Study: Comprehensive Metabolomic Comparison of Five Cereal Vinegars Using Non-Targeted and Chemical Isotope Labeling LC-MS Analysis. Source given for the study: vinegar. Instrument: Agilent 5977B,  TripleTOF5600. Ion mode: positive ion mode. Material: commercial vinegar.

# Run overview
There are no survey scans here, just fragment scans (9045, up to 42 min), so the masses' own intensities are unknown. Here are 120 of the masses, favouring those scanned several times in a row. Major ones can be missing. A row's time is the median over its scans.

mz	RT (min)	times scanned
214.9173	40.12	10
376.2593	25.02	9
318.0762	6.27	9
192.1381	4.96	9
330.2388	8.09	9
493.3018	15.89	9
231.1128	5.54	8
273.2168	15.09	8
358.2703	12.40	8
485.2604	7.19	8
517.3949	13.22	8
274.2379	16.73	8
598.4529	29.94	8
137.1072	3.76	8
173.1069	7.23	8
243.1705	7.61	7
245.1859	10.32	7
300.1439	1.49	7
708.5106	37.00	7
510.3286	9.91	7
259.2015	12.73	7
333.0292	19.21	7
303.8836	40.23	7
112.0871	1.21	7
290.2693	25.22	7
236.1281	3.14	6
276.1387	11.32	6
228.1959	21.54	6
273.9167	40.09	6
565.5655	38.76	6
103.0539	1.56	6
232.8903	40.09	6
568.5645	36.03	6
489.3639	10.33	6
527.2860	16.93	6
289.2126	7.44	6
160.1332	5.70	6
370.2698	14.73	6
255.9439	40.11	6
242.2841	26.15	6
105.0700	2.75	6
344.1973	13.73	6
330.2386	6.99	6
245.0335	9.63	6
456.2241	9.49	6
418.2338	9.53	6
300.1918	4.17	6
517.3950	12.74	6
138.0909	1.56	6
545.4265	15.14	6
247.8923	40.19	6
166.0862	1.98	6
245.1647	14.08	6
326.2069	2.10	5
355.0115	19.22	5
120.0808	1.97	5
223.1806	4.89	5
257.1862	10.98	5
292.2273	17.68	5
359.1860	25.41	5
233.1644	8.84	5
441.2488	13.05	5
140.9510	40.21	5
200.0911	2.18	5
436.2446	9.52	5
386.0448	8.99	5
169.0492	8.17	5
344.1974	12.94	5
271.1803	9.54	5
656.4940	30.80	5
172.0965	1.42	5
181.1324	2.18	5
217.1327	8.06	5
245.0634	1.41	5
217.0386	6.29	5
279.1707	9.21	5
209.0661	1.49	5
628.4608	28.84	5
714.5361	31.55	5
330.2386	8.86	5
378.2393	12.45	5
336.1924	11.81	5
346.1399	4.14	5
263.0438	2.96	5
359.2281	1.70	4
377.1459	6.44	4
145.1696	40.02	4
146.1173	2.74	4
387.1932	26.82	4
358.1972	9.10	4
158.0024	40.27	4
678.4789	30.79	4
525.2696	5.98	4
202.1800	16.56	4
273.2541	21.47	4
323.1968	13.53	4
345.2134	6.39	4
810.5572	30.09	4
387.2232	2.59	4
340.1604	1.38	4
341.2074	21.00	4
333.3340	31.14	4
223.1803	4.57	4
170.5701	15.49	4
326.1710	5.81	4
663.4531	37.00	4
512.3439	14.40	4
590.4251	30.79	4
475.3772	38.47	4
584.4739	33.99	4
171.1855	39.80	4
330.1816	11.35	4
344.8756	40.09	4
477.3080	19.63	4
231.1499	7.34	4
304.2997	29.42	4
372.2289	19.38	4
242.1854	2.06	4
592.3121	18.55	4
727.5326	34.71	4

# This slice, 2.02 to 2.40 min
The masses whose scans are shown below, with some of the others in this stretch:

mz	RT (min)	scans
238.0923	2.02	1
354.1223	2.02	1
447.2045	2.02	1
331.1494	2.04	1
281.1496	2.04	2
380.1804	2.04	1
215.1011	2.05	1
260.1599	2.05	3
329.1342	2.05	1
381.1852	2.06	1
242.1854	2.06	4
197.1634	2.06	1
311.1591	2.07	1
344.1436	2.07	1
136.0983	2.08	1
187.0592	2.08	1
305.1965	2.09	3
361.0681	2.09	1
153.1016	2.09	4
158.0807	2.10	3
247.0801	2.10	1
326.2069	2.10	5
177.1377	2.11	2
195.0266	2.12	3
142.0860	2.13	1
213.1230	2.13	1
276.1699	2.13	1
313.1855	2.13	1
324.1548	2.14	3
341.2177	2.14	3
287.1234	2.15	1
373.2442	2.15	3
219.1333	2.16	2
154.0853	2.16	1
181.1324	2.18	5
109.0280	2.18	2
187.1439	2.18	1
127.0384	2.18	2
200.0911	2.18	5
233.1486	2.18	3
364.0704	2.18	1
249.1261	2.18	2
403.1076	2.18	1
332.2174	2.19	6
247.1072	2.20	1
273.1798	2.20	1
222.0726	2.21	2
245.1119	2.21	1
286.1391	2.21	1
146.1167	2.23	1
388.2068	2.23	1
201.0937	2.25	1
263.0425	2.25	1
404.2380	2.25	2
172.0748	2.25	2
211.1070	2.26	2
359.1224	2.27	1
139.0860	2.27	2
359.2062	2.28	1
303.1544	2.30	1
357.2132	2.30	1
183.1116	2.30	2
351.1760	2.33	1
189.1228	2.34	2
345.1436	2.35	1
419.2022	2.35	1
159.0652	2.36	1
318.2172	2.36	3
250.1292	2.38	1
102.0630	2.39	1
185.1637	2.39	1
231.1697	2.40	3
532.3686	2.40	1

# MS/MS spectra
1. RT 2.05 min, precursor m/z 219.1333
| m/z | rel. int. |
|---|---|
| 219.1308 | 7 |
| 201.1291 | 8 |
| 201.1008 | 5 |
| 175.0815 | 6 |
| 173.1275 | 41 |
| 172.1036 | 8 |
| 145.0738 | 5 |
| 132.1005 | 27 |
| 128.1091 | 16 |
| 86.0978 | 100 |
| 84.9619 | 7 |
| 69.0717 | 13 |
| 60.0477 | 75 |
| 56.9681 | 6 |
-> Precursor loses CH2O2 to 173.1275. Composition C9H19N2O4+; not identified further. This scan alone may not settle the call.

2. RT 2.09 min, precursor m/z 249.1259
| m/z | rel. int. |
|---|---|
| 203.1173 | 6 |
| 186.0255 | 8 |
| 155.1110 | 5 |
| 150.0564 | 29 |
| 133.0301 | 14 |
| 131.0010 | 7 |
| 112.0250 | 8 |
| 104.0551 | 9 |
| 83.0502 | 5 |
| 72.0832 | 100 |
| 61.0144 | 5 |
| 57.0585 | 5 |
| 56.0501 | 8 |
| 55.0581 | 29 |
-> Best ion formula, uncertain: C10H21N2O3S+. This scan alone may not settle the call. Much of the strong signal is not assigned to this ion.

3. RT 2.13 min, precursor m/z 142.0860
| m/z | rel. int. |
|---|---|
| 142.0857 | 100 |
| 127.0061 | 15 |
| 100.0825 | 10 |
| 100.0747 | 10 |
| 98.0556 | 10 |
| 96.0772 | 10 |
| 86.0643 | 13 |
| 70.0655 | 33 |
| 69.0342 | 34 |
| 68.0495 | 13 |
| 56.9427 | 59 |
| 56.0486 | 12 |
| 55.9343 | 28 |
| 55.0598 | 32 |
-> Precursor loses C2H2O to 100.0747. Peaks explained: 70.0655 C4H8N+, 69.0342 C4H5O+, 68.0495 C4H6N+. Composition C7H12NO2+; not identified further.

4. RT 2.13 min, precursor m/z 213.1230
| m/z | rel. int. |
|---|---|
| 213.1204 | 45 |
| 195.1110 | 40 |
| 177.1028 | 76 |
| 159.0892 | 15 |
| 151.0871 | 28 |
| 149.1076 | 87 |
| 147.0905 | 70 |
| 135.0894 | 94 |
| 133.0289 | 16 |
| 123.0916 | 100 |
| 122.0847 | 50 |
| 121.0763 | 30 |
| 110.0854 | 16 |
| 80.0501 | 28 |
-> Peaks explained: 177.1028 C10H13N2O+, 151.0871 C8H11N2O+, 149.1076 C9H13N2+, 123.0916 C7H11N2+, 121.0763 C7H9N2+, 80.0501 C5H6N+. Composition C10H17N2O3+; not identified further. Class: Diazines.

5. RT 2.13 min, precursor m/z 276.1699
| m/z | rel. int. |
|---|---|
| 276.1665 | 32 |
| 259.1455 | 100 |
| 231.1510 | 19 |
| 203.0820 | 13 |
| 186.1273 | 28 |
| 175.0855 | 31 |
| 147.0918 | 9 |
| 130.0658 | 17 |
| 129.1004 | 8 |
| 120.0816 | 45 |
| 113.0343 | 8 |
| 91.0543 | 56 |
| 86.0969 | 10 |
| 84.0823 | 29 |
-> Fragment formulas: 259.1455 C15H19N2O2+, 120.0816 C8H10N+, 91.0543 C7H7+. Likely formula C15H21N3O2 ([M+H]+, ion C15H22N3O2+).
Possible structures for C15H21N3O2 [M+H]+ (probability): 17% 3-(4-aminobutyl)-6-benzylpiperazine-2,5-dione, NCCCCC1NC(=O)C(Cc2ccccc2)NC1=O | 5% CC(C)(N)CC1NC(=O)C(Cc2ccccc2)NC1=O (in silico) | 78% none of these

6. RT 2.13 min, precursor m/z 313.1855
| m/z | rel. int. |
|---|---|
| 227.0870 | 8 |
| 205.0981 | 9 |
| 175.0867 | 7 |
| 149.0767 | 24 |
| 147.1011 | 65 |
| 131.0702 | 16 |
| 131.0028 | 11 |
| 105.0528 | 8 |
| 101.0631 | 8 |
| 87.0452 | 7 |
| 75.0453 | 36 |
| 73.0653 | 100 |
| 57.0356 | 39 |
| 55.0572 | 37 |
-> Assigned ions: 147.1011 C7H15O3+, 131.0702 C6H11O3+, 87.0452 C4H7O2+, 75.0453 C3H7O2+, 73.0653 C4H9O+. Likely formula C13H28O8 ([M+H]+, ion C13H29O8+).

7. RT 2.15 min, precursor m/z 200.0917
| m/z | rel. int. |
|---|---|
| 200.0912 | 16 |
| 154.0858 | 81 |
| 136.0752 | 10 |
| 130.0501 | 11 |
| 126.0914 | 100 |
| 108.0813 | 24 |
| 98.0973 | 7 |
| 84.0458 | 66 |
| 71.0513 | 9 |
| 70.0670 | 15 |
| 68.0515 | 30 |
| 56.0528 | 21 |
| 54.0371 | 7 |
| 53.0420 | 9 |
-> Fragments: 154.0858 C8H12NO2+, 136.0752 C8H10NO+, 130.0501 C5H8NO3+, 126.0914 C7H12NO+, 108.0813 C7H10N+, 98.0973 C6H12N+. Composition C9H14NO4+; not identified further.

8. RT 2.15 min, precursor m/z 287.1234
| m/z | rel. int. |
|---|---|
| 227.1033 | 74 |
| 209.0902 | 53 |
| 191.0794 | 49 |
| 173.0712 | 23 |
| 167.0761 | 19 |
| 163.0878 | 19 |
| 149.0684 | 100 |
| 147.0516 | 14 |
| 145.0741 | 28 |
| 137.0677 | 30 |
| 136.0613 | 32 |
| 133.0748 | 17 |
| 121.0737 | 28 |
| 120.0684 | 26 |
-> Fragment formulas: 227.1033 C10H15N2O4+, 173.0712 C10H9N2O+, 136.0613 C4H10NO4+. Likely formula C12H18N2O6 ([M+H]+, ion C12H19N2O6+).
Possible structures (probability): 15% OCC(O)C=Cc1cnc(C(O)C(O)C(O)CO)cn1 as [M+H]+ | 7% Deoxyfructosazine, OCC(O)C(O)Cc1cnc(C(O)C(O)C(O)CO)cn1 as [M+H-H2O]+ | 78% none of these

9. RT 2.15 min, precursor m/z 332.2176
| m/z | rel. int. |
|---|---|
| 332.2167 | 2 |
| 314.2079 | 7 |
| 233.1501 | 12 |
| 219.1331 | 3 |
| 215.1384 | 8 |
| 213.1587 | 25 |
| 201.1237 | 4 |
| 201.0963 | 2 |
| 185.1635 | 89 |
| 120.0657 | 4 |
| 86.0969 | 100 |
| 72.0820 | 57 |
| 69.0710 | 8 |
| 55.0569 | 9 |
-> Assigned ions: 233.1501 C10H21N2O4+, 215.1384 C10H19N2O3+, 213.1587 C11H21N2O2+, 86.0969 C5H12N+, 72.0820 C4H10N+, 69.0710 C5H9+. Likely formula C15H29N3O5 ([M+H]+, ion C15H30N3O5+).
Possible structures for C15H29N3O5 [M+H]+ (probability): 9% Leu-Val-Thr, CC(C)CC(N)C(=O)NC(C(=O)NC(C(=O)O)C(C)O)C(C)C | 3% Ile-Val-Thr, CCC(C)C(N)C(=O)NC(C(=O)NC(C(=O)O)C(C)O)C(C)C | 88% none of these

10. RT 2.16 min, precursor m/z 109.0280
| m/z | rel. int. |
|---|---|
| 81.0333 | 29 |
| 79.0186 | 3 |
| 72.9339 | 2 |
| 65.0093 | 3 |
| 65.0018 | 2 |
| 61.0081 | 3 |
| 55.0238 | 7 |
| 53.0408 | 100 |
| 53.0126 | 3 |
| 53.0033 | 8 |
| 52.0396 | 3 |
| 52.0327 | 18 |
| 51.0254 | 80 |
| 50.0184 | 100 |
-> Precursor loses CO to 81.0333. Assigned ions: 81.0333 C5H5O+, 53.0033 C3HO+. Likely formula C6H4O2 ([M+H]+, ion C6H5O2+). Much of the strong signal is not assigned to this ion.

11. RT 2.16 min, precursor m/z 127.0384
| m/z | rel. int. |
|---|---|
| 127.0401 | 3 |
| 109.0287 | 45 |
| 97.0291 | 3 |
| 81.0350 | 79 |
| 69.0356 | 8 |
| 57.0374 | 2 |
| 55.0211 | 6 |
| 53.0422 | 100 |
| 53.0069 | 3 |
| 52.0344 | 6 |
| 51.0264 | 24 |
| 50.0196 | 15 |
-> Precursor loses H2O to 109.0287. Composition C6H7O3+; not identified further. This ion alone may not settle the call. Much of the strong signal is not assigned to this ion.

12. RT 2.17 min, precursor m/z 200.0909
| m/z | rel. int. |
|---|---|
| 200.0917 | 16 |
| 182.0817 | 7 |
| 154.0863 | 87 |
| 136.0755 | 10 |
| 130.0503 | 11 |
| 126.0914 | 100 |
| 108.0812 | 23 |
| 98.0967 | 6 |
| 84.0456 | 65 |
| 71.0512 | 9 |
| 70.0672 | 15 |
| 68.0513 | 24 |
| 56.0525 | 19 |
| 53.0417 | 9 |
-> Assigned product ions: 154.0863 C8H12NO2+, 126.0914 C7H12NO+. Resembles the [M+H]+ spectrum of 2,6-Piperidinedicarboxylic acid (O=C(O)C1CCCC(C(=O)O)N1, m/z 174.0761); the precursor differs by +C2H2. That gives C9H13NO4 ([M+H]+). The formula is firmer than the structure.

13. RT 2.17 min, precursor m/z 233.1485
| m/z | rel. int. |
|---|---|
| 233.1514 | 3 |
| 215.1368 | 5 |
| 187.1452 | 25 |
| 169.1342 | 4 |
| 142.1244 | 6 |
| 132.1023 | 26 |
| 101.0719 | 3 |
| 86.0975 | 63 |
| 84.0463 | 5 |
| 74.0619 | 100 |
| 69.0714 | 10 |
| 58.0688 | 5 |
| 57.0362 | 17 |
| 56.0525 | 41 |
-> Marker ions: 86.0975 leucine/isoleucine immonium. [M+H]+, C10H20N2O4, C(C(C)C)C(NC(=O)C(N)C(C)O)C(=O)O, Threonylleucine [level 2] No standard was run, so an isomer is possible.

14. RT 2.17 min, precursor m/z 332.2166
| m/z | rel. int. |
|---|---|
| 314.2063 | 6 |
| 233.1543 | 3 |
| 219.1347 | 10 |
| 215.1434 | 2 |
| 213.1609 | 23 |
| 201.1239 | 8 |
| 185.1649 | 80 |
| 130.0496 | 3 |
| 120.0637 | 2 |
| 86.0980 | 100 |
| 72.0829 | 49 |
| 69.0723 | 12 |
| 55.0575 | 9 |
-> Best ion formula, uncertain: C15H30N3O5+. This scan alone may not settle the call. Much of the strong signal is not assigned to this ion.

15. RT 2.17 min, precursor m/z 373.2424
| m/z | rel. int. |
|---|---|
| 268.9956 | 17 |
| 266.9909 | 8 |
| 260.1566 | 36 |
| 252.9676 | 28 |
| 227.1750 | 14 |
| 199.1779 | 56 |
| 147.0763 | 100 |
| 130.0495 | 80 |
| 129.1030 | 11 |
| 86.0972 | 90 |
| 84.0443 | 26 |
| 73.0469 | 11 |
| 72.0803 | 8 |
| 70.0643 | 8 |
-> Peaks explained: 147.0763 C5H11N2O3+, 130.0495 C5H8NO3+, 86.0972 C5H12N+. Likely formula C17H32N4O5 ([M+H]+, ion C17H33N4O5+). Class: Polypeptides.
Possible structures for C17H32N4O5 [M+H]+ (probability): 12% Leu-Leu-Gln, CC(C)CC(N)C(=O)NC(CC(C)C)C(=O)NC(CCC(N)=O)C(=O)O | 9% Ile-Ile-Gln, CCC(C)C(N)C(=O)NC(C(=O)NC(CCC(N)=O)C(=O)O)C(C)CC | 8% Leu-Ile-Gln, CCC(C)C(NC(=O)C(N)CC(C)C)C(=O)NC(CCC(N)=O)C(=O)O | 7% Ile-Leu-Gln, CCC(C)C(N)C(=O)NC(CC(C)C)C(=O)NC(CCC(N)=O)C(=O)O | 64% none of these

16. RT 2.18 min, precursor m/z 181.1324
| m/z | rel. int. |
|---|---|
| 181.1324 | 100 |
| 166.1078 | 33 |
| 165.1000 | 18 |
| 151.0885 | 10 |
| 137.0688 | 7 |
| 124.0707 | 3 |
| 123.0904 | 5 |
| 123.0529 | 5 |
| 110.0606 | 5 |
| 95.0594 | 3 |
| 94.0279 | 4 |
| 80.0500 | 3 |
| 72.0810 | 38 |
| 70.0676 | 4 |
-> Best ion formula, uncertain: C10H17N2O+. This spectrum alone may not be enough to confirm it.

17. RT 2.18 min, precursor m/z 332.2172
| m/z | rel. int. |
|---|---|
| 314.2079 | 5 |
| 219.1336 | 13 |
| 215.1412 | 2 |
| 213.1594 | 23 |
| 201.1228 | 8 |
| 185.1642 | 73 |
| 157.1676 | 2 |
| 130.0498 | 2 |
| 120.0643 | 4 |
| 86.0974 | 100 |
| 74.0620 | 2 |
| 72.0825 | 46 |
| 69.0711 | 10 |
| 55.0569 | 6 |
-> Assigned ions: 213.1594 C11H21N2O2+, 185.1642 C10H21N2O+, 86.0974 C5H12N+. Likely formula C15H29N3O5 ([M+H]+, ion C15H30N3O5+).
Possible structures for C15H29N3O5 [M+H]+ (probability): 9% Leu-Val-Thr, CC(C)CC(N)C(=O)NC(C(=O)NC(C(=O)O)C(C)O)C(C)C | 3% Ile-Val-Thr, CCC(C)C(N)C(=O)NC(C(=O)NC(C(=O)O)C(C)O)C(C)C | 88% none of these

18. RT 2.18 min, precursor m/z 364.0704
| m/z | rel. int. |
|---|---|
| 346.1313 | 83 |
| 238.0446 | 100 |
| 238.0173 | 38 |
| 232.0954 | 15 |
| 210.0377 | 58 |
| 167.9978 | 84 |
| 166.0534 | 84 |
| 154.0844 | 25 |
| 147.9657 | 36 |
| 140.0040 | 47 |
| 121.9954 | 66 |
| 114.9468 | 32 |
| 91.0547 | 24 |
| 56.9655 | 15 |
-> Small ions: 91.0547 C7H7+.

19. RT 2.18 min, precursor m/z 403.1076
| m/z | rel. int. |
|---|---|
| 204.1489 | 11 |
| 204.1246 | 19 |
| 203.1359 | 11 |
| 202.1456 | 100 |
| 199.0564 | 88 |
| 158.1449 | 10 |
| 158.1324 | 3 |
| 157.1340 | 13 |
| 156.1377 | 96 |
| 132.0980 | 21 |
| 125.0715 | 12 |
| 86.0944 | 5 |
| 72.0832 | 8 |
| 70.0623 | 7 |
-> Peaks explained: 199.0564 C13H8FO+, 125.0715 C6H9N2O+. Formula C21H17F3N2OS ([M+H]+), rings plus double bonds: 13. No structure assigned.

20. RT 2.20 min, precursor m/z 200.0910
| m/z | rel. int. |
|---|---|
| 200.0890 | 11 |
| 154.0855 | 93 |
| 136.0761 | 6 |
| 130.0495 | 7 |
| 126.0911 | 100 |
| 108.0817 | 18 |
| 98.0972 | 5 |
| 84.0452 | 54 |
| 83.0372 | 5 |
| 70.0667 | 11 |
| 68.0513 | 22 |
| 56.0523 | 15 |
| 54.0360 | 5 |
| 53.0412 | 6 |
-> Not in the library, but it fragments like 2,6-Piperidinedicarboxylic acid (O=C(O)C1CCCC(C(=O)O)N1) offset by +26.0157 = +C2H2. Formula C9H13NO4, [M+H]+. The link is tentative.

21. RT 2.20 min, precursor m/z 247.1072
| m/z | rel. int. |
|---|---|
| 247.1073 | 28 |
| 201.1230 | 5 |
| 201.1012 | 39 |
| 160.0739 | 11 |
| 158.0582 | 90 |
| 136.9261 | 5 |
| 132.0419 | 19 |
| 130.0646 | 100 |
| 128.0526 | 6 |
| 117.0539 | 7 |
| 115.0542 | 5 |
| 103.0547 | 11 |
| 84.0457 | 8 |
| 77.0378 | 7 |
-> Assigned ions: 201.1012 C12H13N2O+, 130.0646 C9H8N+, 117.0539 C5H9O3+, 103.0547 C8H7+, 84.0457 C4H6NO+, 77.0378 C6H5+. Likely formula C13H14N2O3 ([M+H]+, ion C13H15N2O3+). Class: Carboxylic acids and derivatives.
Possible structures for C13H14N2O3 [M+H]+ (probability): 10% CC1NC(C(=O)O)CC12C(=O)Nc1ccccc12 (in silico) | 3% CC1NC(C)C2(OC1=O)C(=O)Nc1ccccc12 (in silico) | 87% none of these

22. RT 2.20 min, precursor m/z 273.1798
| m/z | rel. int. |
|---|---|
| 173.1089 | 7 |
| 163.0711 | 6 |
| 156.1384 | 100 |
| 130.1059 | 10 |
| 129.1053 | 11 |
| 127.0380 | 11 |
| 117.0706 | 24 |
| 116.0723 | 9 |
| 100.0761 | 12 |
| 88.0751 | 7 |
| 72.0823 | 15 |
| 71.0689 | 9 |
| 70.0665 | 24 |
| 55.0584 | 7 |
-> Small ions: 88.0751 C4H10NO+. Formula candidates: C13H25N2O4+, score 0.18.

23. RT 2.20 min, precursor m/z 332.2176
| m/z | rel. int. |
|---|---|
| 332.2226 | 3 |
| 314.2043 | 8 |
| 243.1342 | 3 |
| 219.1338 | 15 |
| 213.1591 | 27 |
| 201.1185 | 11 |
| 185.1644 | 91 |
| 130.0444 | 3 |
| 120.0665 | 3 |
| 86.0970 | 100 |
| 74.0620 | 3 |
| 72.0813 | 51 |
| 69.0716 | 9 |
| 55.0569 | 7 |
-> Assigned ions: 213.1591 C11H21N2O2+, 185.1644 C10H21N2O+, 86.0970 C5H12N+, 72.0813 C4H10N+. Likely formula C15H29N3O5 ([M+H]+, ion C15H30N3O5+).
Possible structures for C15H29N3O5 [M+H]+ (probability): 9% Leu-Val-Thr, CC(C)CC(N)C(=O)NC(C(=O)NC(C(=O)O)C(C)O)C(C)C | 3% Ile-Val-Thr, CCC(C)C(N)C(=O)NC(C(=O)NC(C(=O)O)C(C)O)C(C)C | 88% none of these

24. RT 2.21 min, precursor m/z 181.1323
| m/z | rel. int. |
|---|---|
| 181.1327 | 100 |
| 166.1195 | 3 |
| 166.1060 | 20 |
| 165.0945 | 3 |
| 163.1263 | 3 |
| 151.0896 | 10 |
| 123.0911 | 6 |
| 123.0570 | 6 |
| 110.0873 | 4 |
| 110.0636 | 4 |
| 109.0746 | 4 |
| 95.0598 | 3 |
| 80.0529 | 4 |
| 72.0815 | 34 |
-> Composition C10H17N2O+; not identified further. This scan alone may not settle the call.

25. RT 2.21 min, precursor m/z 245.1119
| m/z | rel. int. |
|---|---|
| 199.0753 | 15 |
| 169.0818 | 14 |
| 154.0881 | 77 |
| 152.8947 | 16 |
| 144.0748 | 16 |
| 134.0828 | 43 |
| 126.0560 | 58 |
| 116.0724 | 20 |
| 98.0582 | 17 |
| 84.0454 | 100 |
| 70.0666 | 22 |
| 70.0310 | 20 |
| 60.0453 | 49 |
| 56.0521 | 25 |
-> Small ions: 60.0453 C2H6NO+.

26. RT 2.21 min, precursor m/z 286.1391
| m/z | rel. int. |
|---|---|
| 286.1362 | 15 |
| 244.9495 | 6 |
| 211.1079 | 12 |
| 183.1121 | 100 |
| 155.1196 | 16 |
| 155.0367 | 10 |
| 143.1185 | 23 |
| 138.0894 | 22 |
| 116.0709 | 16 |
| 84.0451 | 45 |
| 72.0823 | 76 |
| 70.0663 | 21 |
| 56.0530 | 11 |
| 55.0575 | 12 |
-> Peaks explained: 183.1121 C9H15N2O2+, 143.1185 C7H15N2O+, 84.0451 C4H6NO+. Composition C12H20N3O5+; not identified further.
Possible structures (probability): 7% Glu-Val-Gly, CC(C)C(NC(=O)C(N)CCC(=O)O)C(=O)NCC(=O)O as [M+H-H2O]+ | 4% CC(C)C(NC(=O)C1CCC(=O)N1)C(=O)NCC(=O)O as [M+H]+ (in silico) | 89% none of these

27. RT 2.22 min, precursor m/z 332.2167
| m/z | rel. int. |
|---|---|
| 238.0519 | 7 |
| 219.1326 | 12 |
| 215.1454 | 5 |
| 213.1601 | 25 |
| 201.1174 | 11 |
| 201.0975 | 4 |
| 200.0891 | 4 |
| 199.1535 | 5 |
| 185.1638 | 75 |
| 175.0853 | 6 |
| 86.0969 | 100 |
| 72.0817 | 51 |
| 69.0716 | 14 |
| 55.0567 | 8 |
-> Assigned product ions: 213.1601 C11H21N2O2+, 185.1638 C10H21N2O+, 86.0969 C5H12N+, 72.0817 C4H10N+. Likely formula C15H29N3O5 ([M+H]+, ion C15H30N3O5+).
Possible structures for C15H29N3O5 [M+H]+ (probability): 8% Leu-Val-Thr, CC(C)CC(N)C(=O)NC(C(=O)NC(C(=O)O)C(C)O)C(C)C | 3% Ile-Val-Thr, CCC(C)C(N)C(=O)NC(C(=O)NC(C(=O)O)C(C)O)C(C)C | 89% none of these

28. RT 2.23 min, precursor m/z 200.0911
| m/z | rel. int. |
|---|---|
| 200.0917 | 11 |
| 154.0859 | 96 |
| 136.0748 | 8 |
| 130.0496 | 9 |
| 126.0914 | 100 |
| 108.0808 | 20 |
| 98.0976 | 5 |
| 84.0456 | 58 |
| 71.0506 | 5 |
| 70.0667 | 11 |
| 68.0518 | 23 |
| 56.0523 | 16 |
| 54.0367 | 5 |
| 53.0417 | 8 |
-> Assigned product ions: 154.0859 C8H12NO2+, 126.0914 C7H12NO+. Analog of 2,6-Piperidinedicarboxylic acid (O=C(O)C1CCCC(C(=O)O)N1); mass difference +26.0157, +C2H2. So [M+H]+ of C9H13NO4. The scaffold is a hypothesis.

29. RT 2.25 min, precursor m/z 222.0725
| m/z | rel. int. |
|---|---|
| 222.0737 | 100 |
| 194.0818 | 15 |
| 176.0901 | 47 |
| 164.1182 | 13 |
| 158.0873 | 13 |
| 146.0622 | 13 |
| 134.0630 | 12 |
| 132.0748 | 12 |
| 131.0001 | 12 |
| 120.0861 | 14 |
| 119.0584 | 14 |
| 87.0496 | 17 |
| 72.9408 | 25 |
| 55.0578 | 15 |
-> Appears at about the same time as scan 12, and together they fit one molecule, C9H13NO4, as [M+H]+ there and [M+Na]+ here. The ion is then C9H13NNaO4+.

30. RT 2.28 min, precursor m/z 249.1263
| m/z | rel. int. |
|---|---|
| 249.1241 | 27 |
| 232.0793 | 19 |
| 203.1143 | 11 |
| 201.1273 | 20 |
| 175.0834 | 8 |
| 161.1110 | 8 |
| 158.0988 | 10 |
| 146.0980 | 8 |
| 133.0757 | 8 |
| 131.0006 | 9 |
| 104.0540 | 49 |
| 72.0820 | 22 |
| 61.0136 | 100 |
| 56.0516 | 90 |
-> Best ion formula, uncertain: C10H21N2O3S+. This spectrum alone may not be enough to confirm it. Much of the strong signal is not assigned to this ion.

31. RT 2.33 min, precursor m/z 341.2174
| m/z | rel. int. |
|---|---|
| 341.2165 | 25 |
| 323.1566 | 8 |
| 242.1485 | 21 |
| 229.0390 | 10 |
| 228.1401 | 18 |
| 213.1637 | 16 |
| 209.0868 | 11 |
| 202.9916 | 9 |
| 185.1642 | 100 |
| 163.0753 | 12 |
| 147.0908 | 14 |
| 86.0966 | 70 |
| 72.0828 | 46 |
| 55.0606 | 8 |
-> Assigned ions: 228.1401 C15H18NO+, 185.1642 C10H21N2O+, 163.0753 C10H11O2+, 147.0908 C9H11N2+, 86.0966 C5H12N+. Best ion formula, uncertain: C16H29N4O4+.

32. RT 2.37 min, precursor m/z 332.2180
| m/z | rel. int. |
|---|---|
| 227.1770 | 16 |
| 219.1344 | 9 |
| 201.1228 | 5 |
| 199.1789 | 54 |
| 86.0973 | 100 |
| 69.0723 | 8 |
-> Fragment formulas: 227.1770 C12H23N2O2+, 219.1344 C9H19N2O4+, 86.0973 C5H12N+. Likely formula C15H29N3O5 ([M+H]+, ion C15H30N3O5+).

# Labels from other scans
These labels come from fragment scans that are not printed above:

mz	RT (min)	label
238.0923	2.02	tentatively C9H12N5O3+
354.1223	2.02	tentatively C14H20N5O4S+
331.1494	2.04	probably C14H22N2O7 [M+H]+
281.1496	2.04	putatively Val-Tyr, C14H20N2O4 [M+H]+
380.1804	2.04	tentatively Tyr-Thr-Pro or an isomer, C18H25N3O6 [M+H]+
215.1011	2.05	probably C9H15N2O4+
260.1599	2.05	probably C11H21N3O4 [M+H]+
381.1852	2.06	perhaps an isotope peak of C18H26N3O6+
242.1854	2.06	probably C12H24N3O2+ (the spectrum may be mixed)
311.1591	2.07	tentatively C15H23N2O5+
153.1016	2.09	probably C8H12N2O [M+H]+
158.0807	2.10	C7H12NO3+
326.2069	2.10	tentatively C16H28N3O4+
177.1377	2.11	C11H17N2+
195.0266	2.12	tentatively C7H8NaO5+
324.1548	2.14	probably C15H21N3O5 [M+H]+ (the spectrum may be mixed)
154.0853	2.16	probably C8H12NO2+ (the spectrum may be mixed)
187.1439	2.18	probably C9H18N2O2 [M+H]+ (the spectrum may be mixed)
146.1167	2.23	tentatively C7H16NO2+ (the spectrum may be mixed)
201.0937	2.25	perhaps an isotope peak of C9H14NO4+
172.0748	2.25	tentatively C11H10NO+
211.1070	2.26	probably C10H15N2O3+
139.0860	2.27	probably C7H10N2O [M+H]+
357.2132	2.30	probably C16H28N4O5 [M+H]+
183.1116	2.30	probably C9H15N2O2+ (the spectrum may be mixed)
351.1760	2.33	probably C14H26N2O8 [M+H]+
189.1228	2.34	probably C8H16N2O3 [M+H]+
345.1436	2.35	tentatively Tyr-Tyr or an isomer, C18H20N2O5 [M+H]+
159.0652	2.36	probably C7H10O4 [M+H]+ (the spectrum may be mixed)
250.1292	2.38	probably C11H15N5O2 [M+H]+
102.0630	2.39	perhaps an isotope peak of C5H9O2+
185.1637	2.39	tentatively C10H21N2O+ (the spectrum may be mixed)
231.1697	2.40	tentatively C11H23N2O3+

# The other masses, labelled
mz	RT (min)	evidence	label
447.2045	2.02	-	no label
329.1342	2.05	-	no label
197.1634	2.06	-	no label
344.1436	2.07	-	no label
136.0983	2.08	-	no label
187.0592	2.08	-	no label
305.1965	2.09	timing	probably [2M+H]+ of the molecule that gives 153.1016 (C8H12N2O)
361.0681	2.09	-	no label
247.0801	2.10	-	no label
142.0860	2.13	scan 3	probably C7H12NO2+
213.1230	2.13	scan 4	C10H17N2O3+
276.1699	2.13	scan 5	probably C15H21N3O2 [M+H]+
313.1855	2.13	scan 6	probably C13H28O8 [M+H]+
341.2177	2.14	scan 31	tentatively C16H29N4O4+
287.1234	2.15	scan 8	probably C12H18N2O6 [M+H]+
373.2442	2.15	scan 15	probably C17H32N4O5 [M+H]+
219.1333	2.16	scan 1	probably C9H19N2O4+
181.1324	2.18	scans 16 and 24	tentatively C10H17N2O+
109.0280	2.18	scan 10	probably C6H4O2 [M+H]+ (the spectrum may be mixed)
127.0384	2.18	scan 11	probably C6H7O3+ (the spectrum may be mixed)
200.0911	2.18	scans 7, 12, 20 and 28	probably C9H13NO4 [M+H]+
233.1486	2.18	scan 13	putatively Threonylleucine or an isomer, C10H20N2O4 [M+H]+
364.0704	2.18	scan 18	no label
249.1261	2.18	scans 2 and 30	tentatively C10H21N2O3S+ (the spectrum may be mixed)
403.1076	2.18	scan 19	probably C21H17F3N2OS [M+H]+
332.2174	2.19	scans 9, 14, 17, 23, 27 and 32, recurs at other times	probably C15H29N3O5 [M+H]+ (perhaps background, or a peak's tail)
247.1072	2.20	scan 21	probably C13H14N2O3 [M+H]+
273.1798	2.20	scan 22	no label
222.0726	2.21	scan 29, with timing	probably [M+Na]+ of the molecule that gives 200.0911 (C9H13NO4)
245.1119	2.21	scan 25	no label
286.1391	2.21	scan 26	C12H20N3O5+
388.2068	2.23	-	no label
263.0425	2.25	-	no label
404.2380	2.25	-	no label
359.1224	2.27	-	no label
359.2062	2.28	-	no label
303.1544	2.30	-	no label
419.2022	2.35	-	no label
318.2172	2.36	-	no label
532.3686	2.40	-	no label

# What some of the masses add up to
- At 2.09 min, 2 masses probably come from one molecule, C8H12N2O: 153.1016 [M+H]+ and 305.1965 [2M+H]+.
- At 2.18 min, 2 masses probably come from one molecule, C9H13NO4: 200.0911 [M+H]+ and 222.0726 [M+Na]+.